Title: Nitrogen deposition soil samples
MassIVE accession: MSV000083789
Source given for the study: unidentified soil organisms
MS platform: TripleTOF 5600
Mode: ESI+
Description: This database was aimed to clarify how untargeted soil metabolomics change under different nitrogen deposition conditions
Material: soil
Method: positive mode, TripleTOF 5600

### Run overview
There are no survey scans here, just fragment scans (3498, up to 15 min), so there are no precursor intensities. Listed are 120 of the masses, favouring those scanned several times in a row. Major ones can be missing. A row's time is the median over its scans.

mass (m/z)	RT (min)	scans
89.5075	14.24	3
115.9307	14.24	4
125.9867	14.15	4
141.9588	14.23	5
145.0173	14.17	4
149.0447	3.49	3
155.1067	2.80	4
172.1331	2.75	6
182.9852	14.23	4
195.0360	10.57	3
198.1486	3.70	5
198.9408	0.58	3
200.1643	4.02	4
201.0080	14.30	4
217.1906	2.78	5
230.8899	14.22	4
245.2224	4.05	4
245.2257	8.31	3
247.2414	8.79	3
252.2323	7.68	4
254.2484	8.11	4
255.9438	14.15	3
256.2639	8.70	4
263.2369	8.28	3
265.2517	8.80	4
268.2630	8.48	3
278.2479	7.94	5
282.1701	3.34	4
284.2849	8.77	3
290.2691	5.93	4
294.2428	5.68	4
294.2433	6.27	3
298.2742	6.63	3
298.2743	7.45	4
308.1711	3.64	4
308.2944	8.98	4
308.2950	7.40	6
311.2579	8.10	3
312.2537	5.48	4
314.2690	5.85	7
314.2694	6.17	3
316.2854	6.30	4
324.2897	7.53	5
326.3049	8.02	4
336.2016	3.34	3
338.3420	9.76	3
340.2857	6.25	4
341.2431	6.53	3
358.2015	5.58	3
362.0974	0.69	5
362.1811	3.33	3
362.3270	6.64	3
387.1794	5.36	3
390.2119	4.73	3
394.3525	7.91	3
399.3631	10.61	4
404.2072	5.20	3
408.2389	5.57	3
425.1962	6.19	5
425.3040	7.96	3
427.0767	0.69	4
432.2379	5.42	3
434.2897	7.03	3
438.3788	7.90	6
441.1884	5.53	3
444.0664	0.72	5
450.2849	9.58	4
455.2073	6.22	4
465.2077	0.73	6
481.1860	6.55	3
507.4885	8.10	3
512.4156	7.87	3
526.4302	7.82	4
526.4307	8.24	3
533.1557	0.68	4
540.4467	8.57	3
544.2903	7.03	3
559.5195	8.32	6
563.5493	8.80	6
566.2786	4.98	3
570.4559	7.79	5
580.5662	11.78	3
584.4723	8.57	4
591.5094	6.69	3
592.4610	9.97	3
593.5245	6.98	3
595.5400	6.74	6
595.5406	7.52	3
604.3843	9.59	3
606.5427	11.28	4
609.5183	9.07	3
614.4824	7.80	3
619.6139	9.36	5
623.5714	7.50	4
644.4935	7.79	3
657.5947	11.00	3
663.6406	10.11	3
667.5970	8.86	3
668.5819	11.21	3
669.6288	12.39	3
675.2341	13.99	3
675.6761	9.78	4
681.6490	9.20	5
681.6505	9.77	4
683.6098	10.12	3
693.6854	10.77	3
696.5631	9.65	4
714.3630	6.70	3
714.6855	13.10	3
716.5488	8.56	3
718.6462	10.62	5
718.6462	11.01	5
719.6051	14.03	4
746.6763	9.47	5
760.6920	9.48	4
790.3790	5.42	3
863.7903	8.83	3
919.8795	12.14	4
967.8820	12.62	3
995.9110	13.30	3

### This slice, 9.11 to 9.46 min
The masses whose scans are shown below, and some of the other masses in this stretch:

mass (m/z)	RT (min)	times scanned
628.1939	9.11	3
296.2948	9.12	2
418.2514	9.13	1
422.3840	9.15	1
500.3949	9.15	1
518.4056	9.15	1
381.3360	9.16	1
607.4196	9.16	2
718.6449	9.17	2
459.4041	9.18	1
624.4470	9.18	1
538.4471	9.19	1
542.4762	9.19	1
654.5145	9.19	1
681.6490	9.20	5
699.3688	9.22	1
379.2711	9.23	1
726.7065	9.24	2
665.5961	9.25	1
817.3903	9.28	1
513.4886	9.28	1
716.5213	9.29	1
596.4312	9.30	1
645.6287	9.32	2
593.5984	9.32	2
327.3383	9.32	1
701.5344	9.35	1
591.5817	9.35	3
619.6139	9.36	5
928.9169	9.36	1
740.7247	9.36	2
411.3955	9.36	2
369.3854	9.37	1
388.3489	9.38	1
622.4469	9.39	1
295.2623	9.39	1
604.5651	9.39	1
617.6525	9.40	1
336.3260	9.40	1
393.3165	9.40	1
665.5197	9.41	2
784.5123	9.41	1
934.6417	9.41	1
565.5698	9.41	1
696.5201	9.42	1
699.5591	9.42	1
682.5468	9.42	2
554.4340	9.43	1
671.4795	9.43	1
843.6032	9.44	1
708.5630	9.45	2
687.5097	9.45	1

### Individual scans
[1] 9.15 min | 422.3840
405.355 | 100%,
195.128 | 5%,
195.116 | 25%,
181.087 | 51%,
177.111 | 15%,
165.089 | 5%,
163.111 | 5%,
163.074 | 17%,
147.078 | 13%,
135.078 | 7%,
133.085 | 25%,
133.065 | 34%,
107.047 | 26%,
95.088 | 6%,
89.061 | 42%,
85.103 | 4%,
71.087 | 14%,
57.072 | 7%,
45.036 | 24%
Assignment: C23H52NO5+; most likely C23H48O5 as [M+NH4]+. No structure assigned. Estimated probability 0.91.
Possible structures for C23H48O5 [M+NH4]+ (probability):
2-[2-[2-(2-pentadecoxyethoxy)ethoxy]ethoxy]ethanol, CCCCCCCCCCCCCCCOCCOCCOCCOCCO (39%)
not listed (61%)
Assigned peaks:
71.087: C5H11+
163.111: C11H15O+
405.355: C23H49O5+ (loss of NH3)

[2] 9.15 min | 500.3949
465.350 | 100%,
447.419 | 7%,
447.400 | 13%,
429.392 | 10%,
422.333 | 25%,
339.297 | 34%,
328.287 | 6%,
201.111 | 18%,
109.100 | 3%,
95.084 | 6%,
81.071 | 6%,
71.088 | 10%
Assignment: Ion formula C28H54NO6+; adduct and structure open. This ion alone may not settle the call.

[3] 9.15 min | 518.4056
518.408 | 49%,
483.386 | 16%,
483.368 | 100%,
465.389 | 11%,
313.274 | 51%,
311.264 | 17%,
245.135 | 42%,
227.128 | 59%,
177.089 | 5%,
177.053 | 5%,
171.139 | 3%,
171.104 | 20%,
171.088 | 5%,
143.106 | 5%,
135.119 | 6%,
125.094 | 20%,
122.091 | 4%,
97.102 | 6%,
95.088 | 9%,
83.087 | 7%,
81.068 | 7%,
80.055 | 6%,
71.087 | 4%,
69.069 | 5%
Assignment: Ion formula C28H56NO7+; adduct and structure open. Estimated probability 0.98. Class: Glycerolipids.
Assigned peaks:
69.069: C5H9+
71.087: C5H11+
81.068: C6H9+
97.102: C7H13+
143.106: C8H15O2+
177.053: C10H9O3+
227.128: C12H19O4+
313.274: C19H37O3+
483.368: C28H51O6+ (loss of H2O + NH3)
518.408: C28H56NO7+ (precursor)

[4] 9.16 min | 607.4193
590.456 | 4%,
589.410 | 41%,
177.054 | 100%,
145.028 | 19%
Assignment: C35H59O8+; most likely C35H58O8 as [M+H]+. No structure assigned. Estimated probability 1.00. Class: Cinnamic acids and derivatives.
Possible structures for C35H58O8 [M+H]+ (probability):
COc1cc(C=CC(=O)OCC(O)COC(=O)CCCCCCCCCCCCCCCCCCCCCO)ccc1O (in silico) (13%)
COc1cc(C=CC(=O)OCCCCCCCCCCCCCCCCCCCCCC(=O)OCC(O)CO)ccc1O (in silico) (9%)
not listed (78%)
Assigned peaks:
145.028: C9H5O2+
177.054: C10H9O3+
589.410: C35H57O7+ (loss of H2O)

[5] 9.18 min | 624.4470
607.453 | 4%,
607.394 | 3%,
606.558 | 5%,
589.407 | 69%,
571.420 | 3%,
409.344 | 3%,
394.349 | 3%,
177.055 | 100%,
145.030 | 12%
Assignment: Appears at about the same time as scan 4, and together they fit one molecule, C35H58O8, as [M+H]+ there and [M+NH4]+ here. The ion is then C35H62NO8+.
Possible structures for C35H58O8 [M+NH4]+ (probability):
COc1cc(C=CC(=O)OCC(O)COC(=O)CCCCCCCCCCCCCCCCCCCCCO)ccc1O (in silico) (11%)
COc1cc(C=CC(=O)OCCCCCCCCCCCCCCCCCCCCCC(=O)OCC(O)CO)ccc1O (in silico) (5%)
not listed (84%)
Assigned peaks:
145.030: C9H5O2+
177.055: C10H9O3+
589.407: C35H57O7+ (loss of H2O + NH3)

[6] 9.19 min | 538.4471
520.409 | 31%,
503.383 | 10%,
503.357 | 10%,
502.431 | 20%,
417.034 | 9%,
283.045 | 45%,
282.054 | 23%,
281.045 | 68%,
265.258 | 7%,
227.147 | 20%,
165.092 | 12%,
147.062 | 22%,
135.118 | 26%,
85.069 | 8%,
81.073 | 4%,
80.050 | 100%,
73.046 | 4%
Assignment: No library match. No confident formula. Low-mass fragments fit 135.118 C10H15+, 80.050 C5H6N+.

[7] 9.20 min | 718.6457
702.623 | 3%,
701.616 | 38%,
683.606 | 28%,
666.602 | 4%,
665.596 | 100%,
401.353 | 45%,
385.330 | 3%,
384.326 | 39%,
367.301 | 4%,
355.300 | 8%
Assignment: C44H84N3O4+; most likely C44H80N2O4 as [M+NH4]+. No structure assigned. Estimated probability 0.72.
Assigned peaks:
355.300: C25H39O+
401.353: C26H45N2O+
665.596: C44H77N2O2+ (loss of 2 H2O + NH3)
683.606: C44H79N2O3+ (loss of H2O + NH3)
701.616: C44H81N2O4+ (loss of NH3)

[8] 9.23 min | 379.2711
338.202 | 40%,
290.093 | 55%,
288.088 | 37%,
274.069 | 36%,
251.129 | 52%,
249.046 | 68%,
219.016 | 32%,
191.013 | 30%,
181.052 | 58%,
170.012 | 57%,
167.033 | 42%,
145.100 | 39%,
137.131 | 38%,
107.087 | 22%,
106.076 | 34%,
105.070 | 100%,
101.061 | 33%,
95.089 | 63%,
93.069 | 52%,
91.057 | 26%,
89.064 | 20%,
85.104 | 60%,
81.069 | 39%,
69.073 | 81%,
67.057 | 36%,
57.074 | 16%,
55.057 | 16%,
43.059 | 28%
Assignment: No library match. No confident formula. Low-mass fragments fit 107.087 C8H11+, 101.061 C5H9O2+.

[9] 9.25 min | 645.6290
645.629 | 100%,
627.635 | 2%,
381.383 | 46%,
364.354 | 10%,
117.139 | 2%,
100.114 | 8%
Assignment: [M+H]+ of C42H80N2O2; probably N-[6-[[(Z)-octadec-9-enoyl]amino]hexyl]octadec-9-enamide, CCCCCCCCC=CCCCCCCCC(=O)NCCCCCCNC(=O)CCCCCCCC=CCCCCCCCC or a near isomer. Estimated probability 0.73.
Assigned peaks:
100.114: C6H14N+
117.139: C6H17N2+
381.383: C24H49N2O+
645.629: C42H81N2O2+ (precursor)

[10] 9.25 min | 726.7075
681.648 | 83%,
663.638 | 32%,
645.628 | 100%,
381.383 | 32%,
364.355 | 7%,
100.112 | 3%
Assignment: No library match. Candidate ion formulas, none certain: C49H92NO2+ 0.42. Neutral losses: C2H7N to 681.648.

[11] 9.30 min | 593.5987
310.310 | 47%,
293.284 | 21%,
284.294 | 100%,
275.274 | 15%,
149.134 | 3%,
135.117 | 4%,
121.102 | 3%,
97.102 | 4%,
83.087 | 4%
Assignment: Ion formula probably C38H77N2O2+. Estimated probability 0.86.
Assigned peaks:
97.102: C7H13+
275.274: C20H35+
284.294: C18H38NO+
293.284: C20H37O+
310.310: C20H40NO+

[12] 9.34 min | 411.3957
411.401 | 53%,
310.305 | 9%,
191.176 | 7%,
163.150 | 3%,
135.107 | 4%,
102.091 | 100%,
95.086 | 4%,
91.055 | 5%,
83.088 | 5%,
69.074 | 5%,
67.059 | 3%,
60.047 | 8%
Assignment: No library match. Candidate ion formulas, none certain: C25H51N2O2+ 0.40.

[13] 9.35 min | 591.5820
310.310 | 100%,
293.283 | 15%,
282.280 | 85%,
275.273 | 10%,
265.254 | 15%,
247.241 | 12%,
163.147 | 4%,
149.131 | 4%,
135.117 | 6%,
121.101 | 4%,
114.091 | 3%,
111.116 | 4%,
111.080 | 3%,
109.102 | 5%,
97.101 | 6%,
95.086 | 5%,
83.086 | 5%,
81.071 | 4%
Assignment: Ion formula probably C38H75N2O2+. Estimated probability 0.68.
Assigned peaks:
83.086: C6H11+
95.086: C7H11+
97.101: C7H13+
109.102: C8H13+
111.116: C8H15+
135.117: C10H15+
163.147: C12H19+
247.241: C18H31+
265.254: C18H33O+
275.273: C20H35+
282.280: C18H36NO+
293.283: C20H37O+
310.310: C20H40NO+

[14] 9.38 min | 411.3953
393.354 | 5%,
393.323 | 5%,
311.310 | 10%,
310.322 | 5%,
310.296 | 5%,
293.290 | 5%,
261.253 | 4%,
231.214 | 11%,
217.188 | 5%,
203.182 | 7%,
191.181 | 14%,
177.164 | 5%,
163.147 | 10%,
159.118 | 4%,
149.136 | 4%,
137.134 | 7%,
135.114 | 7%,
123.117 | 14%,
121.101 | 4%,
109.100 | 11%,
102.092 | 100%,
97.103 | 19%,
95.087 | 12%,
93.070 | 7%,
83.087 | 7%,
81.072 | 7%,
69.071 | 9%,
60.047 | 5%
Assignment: Ion formula C25H51N2O2+; adduct and structure open. Estimated probability 0.91.
Assigned peaks:
69.071: C5H9+
83.087: C6H11+
93.070: C7H9+
95.087: C7H11+
102.092: C5H12NO+
109.100: C8H13+
121.101: C9H13+
123.117: C9H15+
135.114: C5H15N2O2+
137.134: C10H17+
159.118: C12H15+
163.147: C12H19+
177.164: C13H21+
191.181: C14H23+
261.253: C14H33N2O2+ (loss of C11H18)

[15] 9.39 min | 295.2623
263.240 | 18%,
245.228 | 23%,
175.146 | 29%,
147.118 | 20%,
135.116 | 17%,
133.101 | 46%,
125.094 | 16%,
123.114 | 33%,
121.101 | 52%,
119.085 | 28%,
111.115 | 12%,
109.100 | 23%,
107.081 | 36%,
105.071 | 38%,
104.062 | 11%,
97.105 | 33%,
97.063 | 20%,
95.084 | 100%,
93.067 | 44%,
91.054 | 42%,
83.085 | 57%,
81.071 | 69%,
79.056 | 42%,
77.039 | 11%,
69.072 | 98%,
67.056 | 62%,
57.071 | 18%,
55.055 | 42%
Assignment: Tentatively the lipid FA 18:1;O methyl ester (C19H36O3, [M+H-H2O]+). Estimated probability 0.64.
Assigned peaks:
55.055: C4H7+
57.071: C4H9+
67.056: C5H7+
77.039: C6H5+
79.056: C6H7+
81.071: C6H9+
83.085: C6H11+
91.054: C7H7+
95.084: C7H11+
105.071: C8H9+
109.100: C8H13+ (loss of C11H22O2)
119.085: C9H11+
121.101: C9H13+ (loss of C10H22O2)
133.101: C10H13+
135.116: C10H15+ (loss of C9H20O2)
147.118: C11H15+
245.228: C18H29+
263.240: C18H31O+ (loss of CH4O)

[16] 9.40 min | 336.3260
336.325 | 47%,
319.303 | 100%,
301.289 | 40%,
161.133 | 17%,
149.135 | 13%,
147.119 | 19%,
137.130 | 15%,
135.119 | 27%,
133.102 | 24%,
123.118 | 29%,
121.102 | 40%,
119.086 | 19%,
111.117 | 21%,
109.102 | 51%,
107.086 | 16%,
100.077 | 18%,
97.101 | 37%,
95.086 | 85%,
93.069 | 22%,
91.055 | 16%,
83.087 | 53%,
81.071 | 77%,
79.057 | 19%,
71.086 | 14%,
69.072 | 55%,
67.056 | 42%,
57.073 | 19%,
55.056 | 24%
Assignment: Ion formula C22H42NO+; adduct and structure open. Estimated probability 0.99.
Assigned peaks:
55.056: C4H7+
71.086: C5H11+
81.071: C6H9+
83.087: C6H11+
91.055: C7H7+
93.069: C7H9+
95.086: C7H11+
97.101: C7H13+
100.077: C5H10NO+
107.086: C8H11+
109.102: C8H13+
111.117: C8H15+
119.086: C9H11+
121.102: C9H13+
123.118: C9H15+
133.102: C10H13+
161.133: C12H17+
301.289: C22H37+ (loss of H2O + NH3)
319.303: C22H39O+ (loss of NH3)
336.325: C22H42NO+ (precursor)

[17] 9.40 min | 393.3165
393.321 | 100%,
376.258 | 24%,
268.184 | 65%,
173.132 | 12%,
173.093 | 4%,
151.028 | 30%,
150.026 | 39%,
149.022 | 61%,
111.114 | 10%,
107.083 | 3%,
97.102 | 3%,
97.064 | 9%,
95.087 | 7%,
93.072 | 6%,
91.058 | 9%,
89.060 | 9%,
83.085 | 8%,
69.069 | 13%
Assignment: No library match. No confident formula. Low-mass fragments fit 95.087 C7H11+, 93.072 C7H9+, 89.060 C4H9O2+, 83.085 C6H11+, 69.069 C5H9+.

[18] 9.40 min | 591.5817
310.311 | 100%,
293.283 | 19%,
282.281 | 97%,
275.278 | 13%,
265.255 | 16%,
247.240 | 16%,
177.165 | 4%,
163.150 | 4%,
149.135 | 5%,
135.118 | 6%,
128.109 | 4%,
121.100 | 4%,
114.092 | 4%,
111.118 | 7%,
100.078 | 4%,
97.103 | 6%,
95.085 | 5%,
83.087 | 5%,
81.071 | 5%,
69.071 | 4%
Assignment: Ion formula probably C38H75N2O2+. Estimated probability 0.68.
Assigned peaks:
81.071: C6H9+
83.087: C6H11+
95.085: C7H11+
97.103: C7H13+
111.118: C8H15+
121.100: C9H13+
135.118: C10H15+
177.165: C13H21+
247.240: C13H31N2O2+
265.255: C18H33O+
282.281: C18H36NO+
293.283: C20H37O+
310.311: C20H40NO+

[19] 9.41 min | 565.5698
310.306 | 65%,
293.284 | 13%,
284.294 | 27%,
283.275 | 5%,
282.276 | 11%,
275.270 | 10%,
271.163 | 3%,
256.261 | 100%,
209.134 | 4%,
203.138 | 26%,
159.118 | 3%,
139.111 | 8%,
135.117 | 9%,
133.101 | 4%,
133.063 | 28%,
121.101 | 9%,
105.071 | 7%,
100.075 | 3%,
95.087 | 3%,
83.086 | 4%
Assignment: Ion formula C36H73N2O2+; adduct and structure open. A better scan would help confirm this.

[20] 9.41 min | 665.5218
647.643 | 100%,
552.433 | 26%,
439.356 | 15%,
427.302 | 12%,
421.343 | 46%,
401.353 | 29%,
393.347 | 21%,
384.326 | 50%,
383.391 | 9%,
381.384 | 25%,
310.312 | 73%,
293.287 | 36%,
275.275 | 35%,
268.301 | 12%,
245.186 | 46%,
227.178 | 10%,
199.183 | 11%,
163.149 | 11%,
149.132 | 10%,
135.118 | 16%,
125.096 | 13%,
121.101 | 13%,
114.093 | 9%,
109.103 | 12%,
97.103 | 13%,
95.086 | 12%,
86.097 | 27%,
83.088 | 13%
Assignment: C37H69N4O6+; most likely C37H68N4O6 as [M+H]+. No structure assigned. A better scan would help confirm this. Estimated probability 0.87.
Assigned peaks:
86.097: C5H12N+
95.086: C7H11+
97.103: C7H13+
114.093: C6H12NO+
121.101: C9H13+
125.096: C8H13O+
135.118: C10H15+
149.132: C11H17+
163.149: C12H19+
199.183: C11H23N2O+
227.178: C17H23+
245.186: C12H25N2O3+
268.301: C18H38N+
275.275: C20H35+
293.287: C20H37O+
310.312: C20H40NO+
381.384: C24H49N2O+
383.391: C25H51O2+
427.302: C24H43O6+
439.356: C25H47N2O4+
552.433: C31H58N3O5+ (loss of C6H11NO)

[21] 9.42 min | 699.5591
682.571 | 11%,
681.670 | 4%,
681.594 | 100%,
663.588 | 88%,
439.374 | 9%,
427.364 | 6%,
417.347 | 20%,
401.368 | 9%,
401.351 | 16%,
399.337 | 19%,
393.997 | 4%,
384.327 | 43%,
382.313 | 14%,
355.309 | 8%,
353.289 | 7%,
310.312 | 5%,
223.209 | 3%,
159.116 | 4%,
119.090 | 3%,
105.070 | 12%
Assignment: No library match. No confident formula. Neutral losses: HCl to 663.588. Low-mass fragments fit 105.070 C8H9+.

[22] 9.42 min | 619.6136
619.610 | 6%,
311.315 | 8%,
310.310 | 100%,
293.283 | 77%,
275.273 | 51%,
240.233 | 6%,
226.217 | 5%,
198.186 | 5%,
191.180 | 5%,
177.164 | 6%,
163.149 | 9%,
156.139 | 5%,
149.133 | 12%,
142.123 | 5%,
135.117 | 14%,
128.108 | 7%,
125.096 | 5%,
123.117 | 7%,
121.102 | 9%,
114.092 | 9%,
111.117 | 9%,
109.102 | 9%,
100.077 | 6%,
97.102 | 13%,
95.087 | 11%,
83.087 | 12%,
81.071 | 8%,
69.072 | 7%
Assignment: Ion formula C40H79N2O2+; adduct and structure open. Estimated probability 0.93.
Assigned peaks:
81.071: C6H9+
83.087: C6H11+
95.087: C7H11+
97.102: C7H13+
100.077: C5H10NO+
109.102: C8H13+
111.117: C8H15+
114.092: C6H12NO+
121.102: C9H13+
123.117: C9H15+
125.096: C8H13O+
128.108: C7H14NO+
135.117: C10H15+
142.123: C8H16NO+
149.133: C11H17+
156.139: C9H18NO+
163.149: C12H19+
177.164: C13H21+
191.180: C14H23+
198.186: C12H24NO+
226.217: C14H28NO+
240.233: C15H30NO+
275.273: C20H35+
293.283: C20H37O+
310.310: C20H40NO+
619.610: C40H79N2O2+ (precursor)

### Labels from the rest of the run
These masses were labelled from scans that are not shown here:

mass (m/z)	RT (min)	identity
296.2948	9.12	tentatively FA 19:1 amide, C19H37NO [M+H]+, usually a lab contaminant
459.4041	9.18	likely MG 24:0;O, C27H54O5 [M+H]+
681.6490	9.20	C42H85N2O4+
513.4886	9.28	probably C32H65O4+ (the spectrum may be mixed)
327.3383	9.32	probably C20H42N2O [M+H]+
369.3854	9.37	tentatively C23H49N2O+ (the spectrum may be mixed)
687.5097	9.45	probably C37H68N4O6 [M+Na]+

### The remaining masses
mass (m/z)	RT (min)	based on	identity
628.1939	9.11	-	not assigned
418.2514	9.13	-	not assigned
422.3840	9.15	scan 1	probably C23H48O5 [M+NH4]+
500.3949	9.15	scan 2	probably C28H54NO6+
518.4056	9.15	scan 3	C28H56NO7+
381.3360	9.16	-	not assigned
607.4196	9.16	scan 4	probably C35H58O8 [M+H]+
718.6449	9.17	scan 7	probably C44H80N2O4 [M+NH4]+
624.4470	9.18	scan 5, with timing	probably [M+NH4]+ of the molecule that gives 607.4196 (C35H58O8)
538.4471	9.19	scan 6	not assigned
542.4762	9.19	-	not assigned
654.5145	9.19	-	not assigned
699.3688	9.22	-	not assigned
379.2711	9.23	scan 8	not assigned
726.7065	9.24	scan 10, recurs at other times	not assigned (perhaps background, or a peak's tail)
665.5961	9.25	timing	probably [M+H-2H2O]+ of the molecule that gives 718.6449 (C44H80N2O4)
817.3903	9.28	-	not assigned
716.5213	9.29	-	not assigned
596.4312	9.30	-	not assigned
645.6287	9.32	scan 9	likely N-[6-[[(Z)-octadec-9-enoyl]amino]hexyl]octadec-9-enamide or an isomer, C42H80N2O2 [M+H]+, usually a lab contaminant
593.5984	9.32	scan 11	tentatively C38H77N2O2+
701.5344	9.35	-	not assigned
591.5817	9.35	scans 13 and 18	tentatively C38H75N2O2+
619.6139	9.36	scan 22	C40H79N2O2+
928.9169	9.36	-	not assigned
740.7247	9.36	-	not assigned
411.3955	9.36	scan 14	C25H51N2O2+
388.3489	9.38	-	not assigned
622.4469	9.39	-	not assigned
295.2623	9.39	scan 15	tentatively FA 18:1;O methyl ester, C19H36O3 [M+H-H2O]+
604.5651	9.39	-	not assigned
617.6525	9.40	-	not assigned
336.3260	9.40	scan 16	C22H42NO+
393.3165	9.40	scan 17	not assigned
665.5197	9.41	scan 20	probably C37H68N4O6 [M+H]+
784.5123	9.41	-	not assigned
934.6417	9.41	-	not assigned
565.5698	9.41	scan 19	probably C36H73N2O2+
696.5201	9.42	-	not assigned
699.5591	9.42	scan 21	not assigned
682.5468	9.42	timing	probably [M+NH4]+ of the molecule that gives 665.5197 (C37H68N4O6)
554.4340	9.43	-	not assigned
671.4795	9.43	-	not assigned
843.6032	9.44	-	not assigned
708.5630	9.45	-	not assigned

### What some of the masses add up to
- At 9.16 min, 2 masses probably come from one molecule, C35H58O8: 607.4196 [M+H]+ and 624.4470 [M+NH4]+.
- At 9.17 min, 2 masses probably come from one molecule, C44H80N2O4: 718.6449 [M+NH4]+ and 665.5961 [M+H-2H2O]+.
- At 9.41 min, 2 masses probably come from one molecule, C37H68N4O6: 665.5197 [M+H]+ and 682.5468 [M+NH4]+.